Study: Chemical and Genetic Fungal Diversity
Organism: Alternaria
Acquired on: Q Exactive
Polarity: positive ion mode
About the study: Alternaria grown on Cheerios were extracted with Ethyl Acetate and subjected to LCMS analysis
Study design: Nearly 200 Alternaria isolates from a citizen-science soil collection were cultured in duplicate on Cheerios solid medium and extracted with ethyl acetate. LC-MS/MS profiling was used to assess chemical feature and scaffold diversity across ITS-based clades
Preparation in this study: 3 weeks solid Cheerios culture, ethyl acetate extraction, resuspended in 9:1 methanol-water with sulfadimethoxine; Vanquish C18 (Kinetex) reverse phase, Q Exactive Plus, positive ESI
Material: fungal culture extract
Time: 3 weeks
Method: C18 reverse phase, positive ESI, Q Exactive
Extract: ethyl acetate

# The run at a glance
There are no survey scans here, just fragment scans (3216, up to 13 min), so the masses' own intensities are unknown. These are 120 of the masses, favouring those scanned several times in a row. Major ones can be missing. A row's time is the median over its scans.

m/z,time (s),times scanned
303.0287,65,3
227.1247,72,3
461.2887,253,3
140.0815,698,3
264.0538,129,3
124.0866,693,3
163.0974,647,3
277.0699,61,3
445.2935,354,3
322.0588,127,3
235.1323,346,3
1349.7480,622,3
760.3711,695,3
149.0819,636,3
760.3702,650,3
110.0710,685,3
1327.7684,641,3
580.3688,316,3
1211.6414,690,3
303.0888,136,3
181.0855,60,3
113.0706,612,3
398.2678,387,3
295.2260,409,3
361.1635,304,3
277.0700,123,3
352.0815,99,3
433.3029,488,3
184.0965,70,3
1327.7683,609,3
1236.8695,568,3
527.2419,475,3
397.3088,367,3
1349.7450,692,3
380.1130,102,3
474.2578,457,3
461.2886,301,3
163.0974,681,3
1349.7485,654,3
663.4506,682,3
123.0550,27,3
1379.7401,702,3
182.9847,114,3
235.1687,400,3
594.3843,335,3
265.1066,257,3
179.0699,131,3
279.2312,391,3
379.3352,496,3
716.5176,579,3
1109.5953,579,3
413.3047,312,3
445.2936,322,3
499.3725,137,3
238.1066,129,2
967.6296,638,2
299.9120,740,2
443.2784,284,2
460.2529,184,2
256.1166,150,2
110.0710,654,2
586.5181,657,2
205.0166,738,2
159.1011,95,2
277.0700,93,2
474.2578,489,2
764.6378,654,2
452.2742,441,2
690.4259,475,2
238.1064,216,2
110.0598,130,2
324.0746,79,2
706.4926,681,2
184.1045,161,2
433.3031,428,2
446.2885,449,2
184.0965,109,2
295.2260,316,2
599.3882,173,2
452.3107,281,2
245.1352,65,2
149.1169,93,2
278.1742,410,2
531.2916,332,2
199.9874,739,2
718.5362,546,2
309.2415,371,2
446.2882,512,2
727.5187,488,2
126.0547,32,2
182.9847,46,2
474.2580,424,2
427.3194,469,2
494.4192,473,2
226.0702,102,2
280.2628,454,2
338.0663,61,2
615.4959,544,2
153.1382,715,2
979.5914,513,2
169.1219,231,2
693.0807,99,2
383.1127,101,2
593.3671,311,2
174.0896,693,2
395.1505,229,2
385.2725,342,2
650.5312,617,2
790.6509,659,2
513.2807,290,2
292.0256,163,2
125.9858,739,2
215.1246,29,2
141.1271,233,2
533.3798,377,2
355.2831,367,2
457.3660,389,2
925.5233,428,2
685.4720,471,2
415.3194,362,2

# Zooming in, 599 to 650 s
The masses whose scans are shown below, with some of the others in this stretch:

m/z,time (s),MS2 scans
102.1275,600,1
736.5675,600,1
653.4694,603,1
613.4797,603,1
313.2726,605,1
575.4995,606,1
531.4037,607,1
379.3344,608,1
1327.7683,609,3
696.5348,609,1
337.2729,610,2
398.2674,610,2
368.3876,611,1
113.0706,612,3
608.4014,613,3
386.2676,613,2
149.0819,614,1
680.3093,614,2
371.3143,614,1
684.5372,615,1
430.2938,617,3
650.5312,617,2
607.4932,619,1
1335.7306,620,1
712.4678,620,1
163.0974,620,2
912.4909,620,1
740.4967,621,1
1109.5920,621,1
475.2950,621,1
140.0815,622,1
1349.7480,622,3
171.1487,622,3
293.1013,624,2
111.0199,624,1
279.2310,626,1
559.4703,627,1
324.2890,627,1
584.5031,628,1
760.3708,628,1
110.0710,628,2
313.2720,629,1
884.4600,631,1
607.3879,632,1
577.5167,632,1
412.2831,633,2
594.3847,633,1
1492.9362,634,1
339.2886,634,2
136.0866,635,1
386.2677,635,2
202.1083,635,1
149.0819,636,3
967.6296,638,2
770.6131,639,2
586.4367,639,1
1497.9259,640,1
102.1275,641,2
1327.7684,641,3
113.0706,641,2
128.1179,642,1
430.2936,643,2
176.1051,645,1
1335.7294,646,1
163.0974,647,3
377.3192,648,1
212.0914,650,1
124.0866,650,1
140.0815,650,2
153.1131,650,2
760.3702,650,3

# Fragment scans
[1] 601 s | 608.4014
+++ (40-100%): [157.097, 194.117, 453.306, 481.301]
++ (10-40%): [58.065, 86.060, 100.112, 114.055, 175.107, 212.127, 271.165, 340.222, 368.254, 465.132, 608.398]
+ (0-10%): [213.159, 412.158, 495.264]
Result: Ion C31H54N5O7+, likely [M+H]+ of C31H53N5O7; structure open. Likely class: Peptidomimetics.
Ranked candidates for C31H53N5O7 [M+H]+:
CCC(C)C1NC(=O)C2CCCN2C(=O)C(C(C)CC)OC(=O)CCNC(=O)C(C)N(C)C(=O)C(C(C)CC)N(C)C1=O 0.07
CCC(C)C1N=C(O)C2CCCN2C(=O)C(CC(C)C)OC(=O)CCN=C(O)C(C)N(C)C(=O)C(C(C)CC)N(C)C1=O 0.06
none of these 0.87
Peaks:
58.065 = C3H8N+
86.060 = C4H8NO+
100.112 = C6H14N+
114.055 = C5H8NO2+
157.097 = C7H13N2O2+
175.107 = C7H15N2O3+
194.117 = C11H16NO2+
212.127 = C11H18NO3+
213.159 = C11H21N2O2+
271.165 = C13H23N2O4+
340.222 = C17H30N3O4+
368.254 = C19H34N3O4+
453.306 = C23H41N4O5+
481.301 = C24H41N4O6+
608.398 = C31H54N5O7+ (precursor)

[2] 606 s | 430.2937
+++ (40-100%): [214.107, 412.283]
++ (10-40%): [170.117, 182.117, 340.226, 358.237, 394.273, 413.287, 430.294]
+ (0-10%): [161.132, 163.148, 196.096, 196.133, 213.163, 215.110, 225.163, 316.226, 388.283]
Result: [M+H]+ of C26H39NO4; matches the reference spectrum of CCC(C)c1c(O)c(C(=O)C2C3C(C)CC(C)CC3C=CC2C2(C)OC2C)c(O)n1C.
Peaks:
161.132 = C12H17+
163.148 = C12H19+
170.117 = C9H16NO2+ (*c1c(O)c(C(C)CC)n(C)c1O)
182.117 = C10H16NO2+
196.096 = C10H14NO3+ (*C(=O)c1c(O)c(C(C)CC)n(C)c1O)
196.133 = C11H18NO2+
213.163 = C16H21+
214.107 = C10H16NO4+
225.163 = C17H21+
316.226 = C20H30NO2+
340.226 = C22H30NO2+ loss of C4H10O2
358.237 = C22H32NO3+ (*C1C=CC2CC(C)CC(C)C2C1C(=O)c1c(O)c(C(C)CC)n(C)c1O)
388.283 = C24H38NO3+ loss of C2H2O
394.273 = C26H36NO2+ loss of 2 H2O
412.283 = C26H38NO3+ loss of H2O
430.294 = C26H40NO4+ (precursor)

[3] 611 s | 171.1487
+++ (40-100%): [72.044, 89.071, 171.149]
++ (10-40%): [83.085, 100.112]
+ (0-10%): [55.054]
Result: Ion C9H19N2O+, likely [M+H]+ of C9H18N2O; structure open.
Ranked candidates for C9H18N2O [M+H]+:
3-Cyclohexyl-1,1-dimethylurea, CN(C)C(=O)NC1CCCCC1 0.28
none of these 0.72
Peaks:
55.054 = C4H7+
72.044 = C3H6NO+ loss of C6H13N
83.085 = C6H11+ loss of C3H8N2O
89.071 = C3H9N2O+ loss of C6H10
100.112 = C6H14N+ loss of C3H5NO
171.149 = C9H19N2O+ (precursor)

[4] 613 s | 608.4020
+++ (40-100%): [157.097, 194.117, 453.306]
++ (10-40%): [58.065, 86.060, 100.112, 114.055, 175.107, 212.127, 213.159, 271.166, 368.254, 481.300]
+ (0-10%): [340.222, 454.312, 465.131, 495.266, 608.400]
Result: Ion C31H54N5O7+, likely [M+H]+ of C31H53N5O7; structure open. Likely class: Peptidomimetics.
Ranked candidates for C31H53N5O7 [M+H]+:
CCC(C)C1NC(=O)C2CCCN2C(=O)C(C(C)CC)OC(=O)CCNC(=O)C(C)N(C)C(=O)C(C(C)CC)N(C)C1=O 0.07
CCC(C)C1N=C(O)C2CCCN2C(=O)C(CC(C)C)OC(=O)CCN=C(O)C(C)N(C)C(=O)C(C(C)CC)N(C)C1=O 0.06
none of these 0.87
Peaks:
58.065 = C3H8N+
86.060 = C4H8NO+
100.112 = C6H14N+
114.055 = C5H8NO2+
157.097 = C7H13N2O2+
175.107 = C7H15N2O3+
194.117 = C11H16NO2+
212.127 = C11H18NO3+
213.159 = C11H21N2O2+
271.166 = C16H21N3O+•
340.222 = C17H30N3O4+
368.254 = C19H34N3O4+
453.306 = C23H41N4O5+
481.300 = C24H41N4O6+
608.400 = C31H54N5O7+ (precursor)

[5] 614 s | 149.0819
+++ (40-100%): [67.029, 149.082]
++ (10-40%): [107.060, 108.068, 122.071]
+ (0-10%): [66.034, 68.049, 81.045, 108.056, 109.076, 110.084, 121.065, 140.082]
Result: Ion formula C7H9N4+; adduct and structure open.
Peaks:
66.034 = C4H4N+ loss of C3H5N3
67.029 = C3H3N2+ loss of C4H6N2
107.060 = C6H7N2+ loss of CH2N2
108.068 = C6H8N2+•
109.076 = C6H9N2+ loss of CN2
122.071 = C6H8N3+ loss of HCN
149.082 = C7H9N4+ (precursor)

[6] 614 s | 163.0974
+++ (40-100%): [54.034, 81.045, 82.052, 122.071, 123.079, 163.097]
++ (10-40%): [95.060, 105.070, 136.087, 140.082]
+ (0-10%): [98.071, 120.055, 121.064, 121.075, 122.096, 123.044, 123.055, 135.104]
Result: Ion formula C8H11N4+; adduct and structure open.
Peaks:
54.034 = C3H4N+
81.045 = C4H5N2+ loss of C4H6N2
95.060 = C5H7N2+ loss of C3H4N2
120.055 = C6H6N3+ loss of C2H5N
122.071 = C6H8N3+ loss of C2H3N
123.079 = C6H9N3+•
136.087 = C7H10N3+ loss of HCN
163.097 = C8H11N4+ (precursor)

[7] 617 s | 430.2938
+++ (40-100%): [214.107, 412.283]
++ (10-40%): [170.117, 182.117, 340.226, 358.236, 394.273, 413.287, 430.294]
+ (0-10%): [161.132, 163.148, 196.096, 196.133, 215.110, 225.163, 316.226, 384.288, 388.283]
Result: C26H39NO4, [M+H]+, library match (level 2). SMILES CCC(C)c1c(O)c(C(=O)C2C3C(C)CC(C)CC3C=CC2C2(C)OC2C)c(O)n1C.
Peaks:
161.132 = C12H17+
163.148 = C12H19+
170.117 = C9H16NO2+ (*c1c(O)c(C(C)CC)n(C)c1O)
182.117 = C10H16NO2+
196.096 = C10H14NO3+ (*C(=O)c1c(O)c(C(C)CC)n(C)c1O)
196.133 = C11H18NO2+
214.107 = C10H16NO4+
225.163 = C17H21+
316.226 = C20H30NO2+
340.226 = C22H30NO2+ loss of C4H10O2
358.236 = C22H32NO3+ (*C1C=CC2CC(C)CC(C)C2C1C(=O)c1c(O)c(C(C)CC)n(C)c1O)
384.288 = C25H38NO2+ loss of CH2O2
388.283 = C24H38NO3+ loss of C2H2O
394.273 = C26H36NO2+ loss of 2 H2O
412.283 = C26H38NO3+ loss of H2O
430.294 = C26H40NO4+ (precursor)

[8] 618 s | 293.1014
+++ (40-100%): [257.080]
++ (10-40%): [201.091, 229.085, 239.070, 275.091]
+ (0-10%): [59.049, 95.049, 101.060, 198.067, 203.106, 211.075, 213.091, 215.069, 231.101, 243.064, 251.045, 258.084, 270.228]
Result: [M+H]+, C15H16O6, COc1cc(O)c2c(c1)C1=CC(O)C(O)CC1(C)OC2=O, Altenuene [level 2]. Class: Organoheterocyclic compounds / Benzopyrans.
Peaks:
201.091 = C13H13O2+ loss of C2H4O4
203.106 = C13H15O2+ loss of C2H2O4
211.075 = C14H11O2+
213.091 = C14H13O2+ loss of CH4O4
229.085 = C14H13O3+ loss of CH2O2 + H2O
231.101 = C14H15O3+ loss of CH2O3
239.070 = C15H11O3+ loss of 3 H2O
257.080 = C15H13O4+ loss of 2 H2O
275.091 = C15H15O5+ loss of H2O

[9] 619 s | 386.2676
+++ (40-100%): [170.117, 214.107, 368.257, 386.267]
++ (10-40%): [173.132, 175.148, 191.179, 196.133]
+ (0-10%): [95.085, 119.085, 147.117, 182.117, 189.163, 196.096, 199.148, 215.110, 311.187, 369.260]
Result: Ion C24H36NO3+, likely [M+H]+ of C24H35NO3; structure open.
Peaks:
95.085 = C7H11+
119.085 = C9H11+
147.117 = C11H15+
170.117 = C9H16NO2+
173.132 = C13H17+
175.148 = C13H19+
182.117 = C10H16NO2+
189.163 = C14H21+
191.179 = C14H23+
196.096 = C10H14NO3+
196.133 = C11H18NO2+
199.148 = C15H19+
368.257 = C24H34NO2+ loss of H2O
386.267 = C24H36NO3+ (precursor)

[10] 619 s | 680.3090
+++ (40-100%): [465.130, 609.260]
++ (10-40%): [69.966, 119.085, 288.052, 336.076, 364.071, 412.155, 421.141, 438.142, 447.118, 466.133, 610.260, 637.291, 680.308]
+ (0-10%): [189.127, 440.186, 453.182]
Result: Small ions: 119.085 C9H11+.

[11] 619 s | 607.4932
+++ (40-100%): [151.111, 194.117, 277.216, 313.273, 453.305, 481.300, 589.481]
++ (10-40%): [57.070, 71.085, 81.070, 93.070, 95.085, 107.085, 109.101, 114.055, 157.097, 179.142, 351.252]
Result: Ion formula C37H67O6+; adduct and structure open. Likely class: Glycerolipids.
Peaks:
57.070 = C4H9+
71.085 = C5H11+
81.070 = C6H9+
93.070 = C7H9+
95.085 = C7H11+
107.085 = C8H11+
109.101 = C8H13+
151.111 = C10H15O+
179.142 = C12H19O+
277.216 = C18H29O2+
313.273 = C19H37O3+
351.252 = C21H35O4+
589.481 = C37H65O5+ loss of H2O

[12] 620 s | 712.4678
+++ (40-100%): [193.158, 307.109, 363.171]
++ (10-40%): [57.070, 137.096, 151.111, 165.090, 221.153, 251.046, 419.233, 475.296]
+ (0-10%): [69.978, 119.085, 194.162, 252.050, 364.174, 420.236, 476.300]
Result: Formula candidates: C42H67NO6P+ 0.41. Small ions: 151.111 C10H15O+, 137.096 C9H13O+, 57.070 C4H9+.

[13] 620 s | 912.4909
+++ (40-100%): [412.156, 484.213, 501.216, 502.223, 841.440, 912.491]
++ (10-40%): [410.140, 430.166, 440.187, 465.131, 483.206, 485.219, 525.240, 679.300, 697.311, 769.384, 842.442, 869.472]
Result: Unknown.

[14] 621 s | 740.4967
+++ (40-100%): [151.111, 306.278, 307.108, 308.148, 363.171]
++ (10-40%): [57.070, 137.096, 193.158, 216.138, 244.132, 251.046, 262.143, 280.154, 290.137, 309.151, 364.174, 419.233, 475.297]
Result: Small ions: 151.111 C10H15O+, 137.096 C9H13O+, 57.070 C4H9+.

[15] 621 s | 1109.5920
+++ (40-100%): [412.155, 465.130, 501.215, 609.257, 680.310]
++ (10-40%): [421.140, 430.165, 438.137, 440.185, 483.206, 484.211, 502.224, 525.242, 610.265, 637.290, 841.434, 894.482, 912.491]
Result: Unassigned.

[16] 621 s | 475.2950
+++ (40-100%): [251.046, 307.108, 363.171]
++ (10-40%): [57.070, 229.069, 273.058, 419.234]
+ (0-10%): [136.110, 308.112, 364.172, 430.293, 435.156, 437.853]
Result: [M+H]+ of C28H43O4P; best candidate, uncertain: bis(2,4-ditert-butylphenyl) hydrogen phosphate, CC(C)(C)c1ccc(OP(=O)(O)Oc2ccc(C(C)(C)C)cc2C(C)(C)C)c(C(C)(C)C)c1. Likely class: Organic phosphoric acids and derivatives.
Ranked candidates for C28H43O4P [M+H]+:
bis(2,4-ditert-butylphenyl) hydrogen phosphate, CC(C)(C)c1ccc(OP(=O)(O)Oc2ccc(C(C)(C)C)cc2C(C)(C)C)c(C(C)(C)C)c1 0.56
none of these 0.44
Peaks:
57.070 = C4H9+
251.046 = C12H12O4P+
307.108 = C16H20O4P+
363.171 = C20H28O4P+
419.234 = C24H36O4P+ loss of C4H8

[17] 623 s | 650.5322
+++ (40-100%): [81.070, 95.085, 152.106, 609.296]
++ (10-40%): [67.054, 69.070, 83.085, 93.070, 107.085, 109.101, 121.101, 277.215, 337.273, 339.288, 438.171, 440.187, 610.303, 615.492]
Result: Ion formula probably C39H72NO6+.
Peaks:
67.054 = C5H7+
69.070 = C5H9+
81.070 = C6H9+
83.085 = C6H11+
93.070 = C7H9+
95.085 = C7H11+
107.085 = C8H11+
109.101 = C8H13+
121.101 = C9H13+
152.106 = C9H14NO+
277.215 = C18H29O2+
337.273 = C21H37O3+
339.288 = C21H39O3+

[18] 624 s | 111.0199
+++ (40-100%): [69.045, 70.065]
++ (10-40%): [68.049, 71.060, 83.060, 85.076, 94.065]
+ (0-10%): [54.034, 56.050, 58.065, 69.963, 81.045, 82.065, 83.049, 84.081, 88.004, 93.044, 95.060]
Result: Not annotated.

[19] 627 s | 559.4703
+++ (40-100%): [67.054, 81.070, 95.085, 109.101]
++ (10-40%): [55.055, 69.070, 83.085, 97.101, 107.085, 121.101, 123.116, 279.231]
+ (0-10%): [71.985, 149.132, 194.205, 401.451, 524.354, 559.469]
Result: Ion formula probably C36H63O4+.
Peaks:
55.055 = C4H7+
67.054 = C5H7+
69.070 = C5H9+
81.070 = C6H9+
83.085 = C6H11+
95.085 = C7H11+
97.101 = C7H13+
107.085 = C8H11+
109.101 = C8H13+
121.101 = C9H13+
123.116 = C9H15+
149.132 = C11H17+
279.231 = C18H31O2+
559.469 = C36H63O4+ (precursor)

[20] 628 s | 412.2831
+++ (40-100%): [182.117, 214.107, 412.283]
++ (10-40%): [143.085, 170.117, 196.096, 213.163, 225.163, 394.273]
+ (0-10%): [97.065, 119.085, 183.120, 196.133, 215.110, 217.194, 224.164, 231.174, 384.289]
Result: Ion formula C26H38NO3+; adduct and structure open. Likely class: Prenol lipids.
Peaks:
97.065 = C6H9O+
119.085 = C9H11+
143.085 = C11H11+
170.117 = C9H16NO2+
182.117 = C10H16NO2+
196.096 = C10H14NO3+
196.133 = C11H18NO2+
213.163 = C16H21+
217.194 = C16H25+
224.164 = C13H22NO2+
225.163 = C17H21+
231.174 = C16H23O+
384.289 = C25H38NO2+ loss of CO
394.273 = C26H36NO2+ loss of H2O
412.283 = C26H38NO3+ (precursor)

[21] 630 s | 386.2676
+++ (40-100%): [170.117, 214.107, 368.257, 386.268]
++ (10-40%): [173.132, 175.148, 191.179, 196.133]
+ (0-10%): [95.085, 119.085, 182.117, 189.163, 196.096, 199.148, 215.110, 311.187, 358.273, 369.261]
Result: Ion C24H36NO3+, likely [M+H]+ of C24H35NO3; structure open.
Peaks:
95.085 = C7H11+
119.085 = C9H11+
170.117 = C9H16NO2+
173.132 = C13H17+
175.148 = C13H19+
182.117 = C10H16NO2+
189.163 = C14H21+
191.179 = C14H23+
196.096 = C10H14NO3+
196.133 = C11H18NO2+
199.148 = C15H19+
358.273 = C23H36NO2+ loss of CO
368.257 = C24H34NO2+ loss of H2O
386.268 = C24H36NO3+ (precursor)

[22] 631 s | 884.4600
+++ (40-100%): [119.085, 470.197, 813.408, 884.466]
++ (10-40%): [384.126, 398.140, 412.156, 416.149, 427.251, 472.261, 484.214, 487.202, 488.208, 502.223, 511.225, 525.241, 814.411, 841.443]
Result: Small ions: 119.085 C9H11+.

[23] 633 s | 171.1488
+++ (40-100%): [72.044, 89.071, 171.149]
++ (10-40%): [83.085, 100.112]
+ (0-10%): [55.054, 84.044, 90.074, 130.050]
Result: Ion C9H19N2O+, likely [M+H]+ of C9H18N2O; structure open.
Ranked candidates for C9H18N2O [M+H]+:
3-Cyclohexyl-1,1-dimethylurea, CN(C)C(=O)NC1CCCCC1 0.27
none of these 0.73
Peaks:
55.054 = C4H7+
72.044 = C3H6NO+ loss of C6H13N
83.085 = C6H11+ loss of C3H8N2O
89.071 = C3H9N2O+ loss of C6H10
100.112 = C6H14N+ loss of C3H5NO
171.149 = C9H19N2O+ (precursor)

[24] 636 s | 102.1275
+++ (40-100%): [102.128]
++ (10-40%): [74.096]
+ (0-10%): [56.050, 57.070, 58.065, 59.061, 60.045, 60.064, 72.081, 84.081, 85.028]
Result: [M+H]+ of C6H15N; best candidate, uncertain: Triethylamine, CCN(CC)CC. Likely class: Organonitrogen compounds.
Ranked candidates for C6H15N [M+H]+:
Triethylamine, CCN(CC)CC 0.61
N,N-dimethylbutylamine, CCCCN(C)C 0.04
hexylamine, CCCCCCN 0.03
none of these 0.32
Peaks:
57.070 = C4H9+ loss of C2H7N
58.065 = C3H8N+ loss of C3H8
72.081 = C4H10N+ loss of C2H6
74.096 = C4H12N+ loss of C2H4
102.128 = C6H16N+ (precursor)

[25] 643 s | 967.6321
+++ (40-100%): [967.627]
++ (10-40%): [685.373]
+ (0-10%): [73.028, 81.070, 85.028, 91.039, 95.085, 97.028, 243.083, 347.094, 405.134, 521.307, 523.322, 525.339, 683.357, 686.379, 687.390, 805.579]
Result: Losses from the precursor: C6H10O5 to 805.579. Small ions: 97.028 C5H5O2+, 95.085 C7H11+, 91.039 C3H7O3+, 85.028 C4H5O2+, 81.070 C6H9+, 73.028 C3H5O2+.

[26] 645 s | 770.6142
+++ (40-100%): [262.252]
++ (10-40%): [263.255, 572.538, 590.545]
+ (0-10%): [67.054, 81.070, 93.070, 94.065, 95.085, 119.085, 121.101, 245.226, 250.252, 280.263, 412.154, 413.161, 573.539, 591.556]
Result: [M+H]+ of HexCer 38:2;O3, C44H83NO9.
Peaks:
67.054 = C5H7+
81.070 = C6H9+
93.070 = C7H9+
94.065 = C6H8N+
95.085 = C7H11+
119.085 = C9H11+
121.101 = C9H13+
245.226 = C18H29+
250.252 = C17H32N+
262.252 = C18H32N+
280.263 = C18H34NO+
572.538 = C38H70NO2+

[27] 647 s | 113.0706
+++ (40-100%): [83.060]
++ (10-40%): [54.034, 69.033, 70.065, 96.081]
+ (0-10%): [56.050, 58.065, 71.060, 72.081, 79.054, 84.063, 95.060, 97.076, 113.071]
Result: Ion C5H9N2O+, likely [M+H]+ of C5H8N2O; structure open.
Ranked candidates for C5H8N2O [M+H]+:
2H-pyrimidin-1-ylmethanol, OCN1C=CC=NC1 0.28
none of these 0.72
Peaks:
54.034 = C3H4N+ loss of C2H5NO
69.033 = C4H5O+ loss of CH4N2
70.065 = C4H8N+ loss of HNCO
83.060 = C4H7N2+ loss of CH2O
113.071 = C5H9N2O+ (precursor)

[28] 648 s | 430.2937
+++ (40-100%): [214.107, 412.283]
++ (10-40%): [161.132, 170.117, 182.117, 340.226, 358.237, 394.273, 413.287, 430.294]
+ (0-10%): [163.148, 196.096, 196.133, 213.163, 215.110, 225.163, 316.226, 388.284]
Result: [M+H]+ of C26H39NO4; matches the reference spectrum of CCC(C)c1c(O)c(C(=O)C2C3C(C)CC(C)CC3C=CC2C2(C)OC2C)c(O)n1C.
Peaks:
161.132 = C12H17+
163.148 = C12H19+
170.117 = C9H16NO2+ (*c1c(O)c(C(C)CC)n(C)c1O)
182.117 = C10H16NO2+
196.096 = C10H14NO3+ (*C(=O)c1c(O)c(C(C)CC)n(C)c1O)
196.133 = C11H18NO2+
213.163 = C16H21+
214.107 = C10H16NO4+
225.163 = C17H21+
316.226 = C20H30NO2+
340.226 = C22H30NO2+ loss of C4H10O2
358.237 = C22H32NO3+ (*C1C=CC2CC(C)CC(C)C2C1C(=O)c1c(O)c(C(C)CC)n(C)c1O)
388.284 = C24H38NO3+ loss of C2H2O
394.273 = C26H36NO2+ loss of 2 H2O
412.283 = C26H38NO3+ loss of H2O
430.294 = C26H40NO4+ (precursor)

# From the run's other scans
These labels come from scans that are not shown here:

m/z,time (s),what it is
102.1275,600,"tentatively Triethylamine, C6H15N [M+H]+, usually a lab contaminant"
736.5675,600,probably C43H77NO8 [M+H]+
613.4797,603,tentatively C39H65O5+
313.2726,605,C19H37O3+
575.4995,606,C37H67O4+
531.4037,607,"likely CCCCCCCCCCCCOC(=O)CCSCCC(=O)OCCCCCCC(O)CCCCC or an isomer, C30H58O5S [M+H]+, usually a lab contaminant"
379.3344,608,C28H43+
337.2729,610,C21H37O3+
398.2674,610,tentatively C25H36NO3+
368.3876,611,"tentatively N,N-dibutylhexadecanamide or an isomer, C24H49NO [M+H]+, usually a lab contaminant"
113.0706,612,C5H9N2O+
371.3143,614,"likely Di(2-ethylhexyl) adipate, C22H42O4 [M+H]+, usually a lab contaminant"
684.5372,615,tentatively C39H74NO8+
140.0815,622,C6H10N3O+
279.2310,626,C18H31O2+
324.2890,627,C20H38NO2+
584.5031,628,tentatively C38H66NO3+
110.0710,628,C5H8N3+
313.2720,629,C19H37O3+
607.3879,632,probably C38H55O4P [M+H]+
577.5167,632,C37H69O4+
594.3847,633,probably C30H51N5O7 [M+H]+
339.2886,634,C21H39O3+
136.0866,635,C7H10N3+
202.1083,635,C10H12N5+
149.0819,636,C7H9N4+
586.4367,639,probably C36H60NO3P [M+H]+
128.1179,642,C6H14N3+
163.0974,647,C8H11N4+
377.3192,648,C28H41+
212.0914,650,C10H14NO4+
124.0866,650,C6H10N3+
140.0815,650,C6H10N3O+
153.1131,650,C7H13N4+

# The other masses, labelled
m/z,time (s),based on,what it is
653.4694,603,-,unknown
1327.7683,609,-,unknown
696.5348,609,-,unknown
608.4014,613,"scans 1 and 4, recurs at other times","probably C31H53N5O7 [M+H]+ (perhaps background, or a peak's tail)"
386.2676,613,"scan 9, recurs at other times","probably C24H35NO3 [M+H]+ (perhaps background, or a peak's tail)"
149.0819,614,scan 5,C7H9N4+
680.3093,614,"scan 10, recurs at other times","unknown (perhaps background, or a peak's tail)"
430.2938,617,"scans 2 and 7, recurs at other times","putatively CCC(C)c1c(O)c(C(=O)C2C3C(C)CC(C)CC3C=CC2C2(C)OC2C)c(O)n1C, C26H39NO4 [M+H]+ (perhaps background, or a peak's tail)"
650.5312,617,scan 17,tentatively C39H72NO6+
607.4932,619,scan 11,C37H67O6+
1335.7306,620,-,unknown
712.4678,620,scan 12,unknown
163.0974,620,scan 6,C8H11N4+
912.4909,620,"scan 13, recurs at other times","unknown (perhaps background, or a peak's tail)"
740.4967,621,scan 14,unknown
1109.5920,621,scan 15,unknown
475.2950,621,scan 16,"tentatively bis(2,4-ditert-butylphenyl) hydrogen phosphate, C28H43O4P [M+H]+, usually a lab contaminant"
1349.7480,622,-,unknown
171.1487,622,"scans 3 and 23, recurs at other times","probably C9H18N2O [M+H]+ (perhaps background, or a peak's tail)"
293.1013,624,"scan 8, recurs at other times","putatively Altenuene, C15H16O6 [M+H]+ (perhaps background, or a peak's tail)"
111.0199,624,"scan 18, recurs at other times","unknown (perhaps background, or a peak's tail)"
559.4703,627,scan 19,tentatively C36H63O4+
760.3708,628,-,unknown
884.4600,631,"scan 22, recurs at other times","unknown (perhaps background, or a peak's tail)"
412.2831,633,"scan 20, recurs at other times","C26H38NO3+ (perhaps background, or a peak's tail)"
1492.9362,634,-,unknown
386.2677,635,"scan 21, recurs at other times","probably C24H35NO3 [M+H]+ (perhaps background, or a peak's tail)"
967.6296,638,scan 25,unknown
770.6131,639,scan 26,"HexCer 38:2;O3, C44H83NO9 [M+H]+"
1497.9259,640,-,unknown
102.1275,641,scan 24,"tentatively Triethylamine, C6H15N [M+H]+, usually a lab contaminant"
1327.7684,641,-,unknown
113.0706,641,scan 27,probably C5H8N2O [M+H]+
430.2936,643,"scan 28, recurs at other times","putatively CCC(C)c1c(O)c(C(=O)C2C3C(C)CC(C)CC3C=CC2C2(C)OC2C)c(O)n1C, C26H39NO4 [M+H]+ (perhaps background, or a peak's tail)"
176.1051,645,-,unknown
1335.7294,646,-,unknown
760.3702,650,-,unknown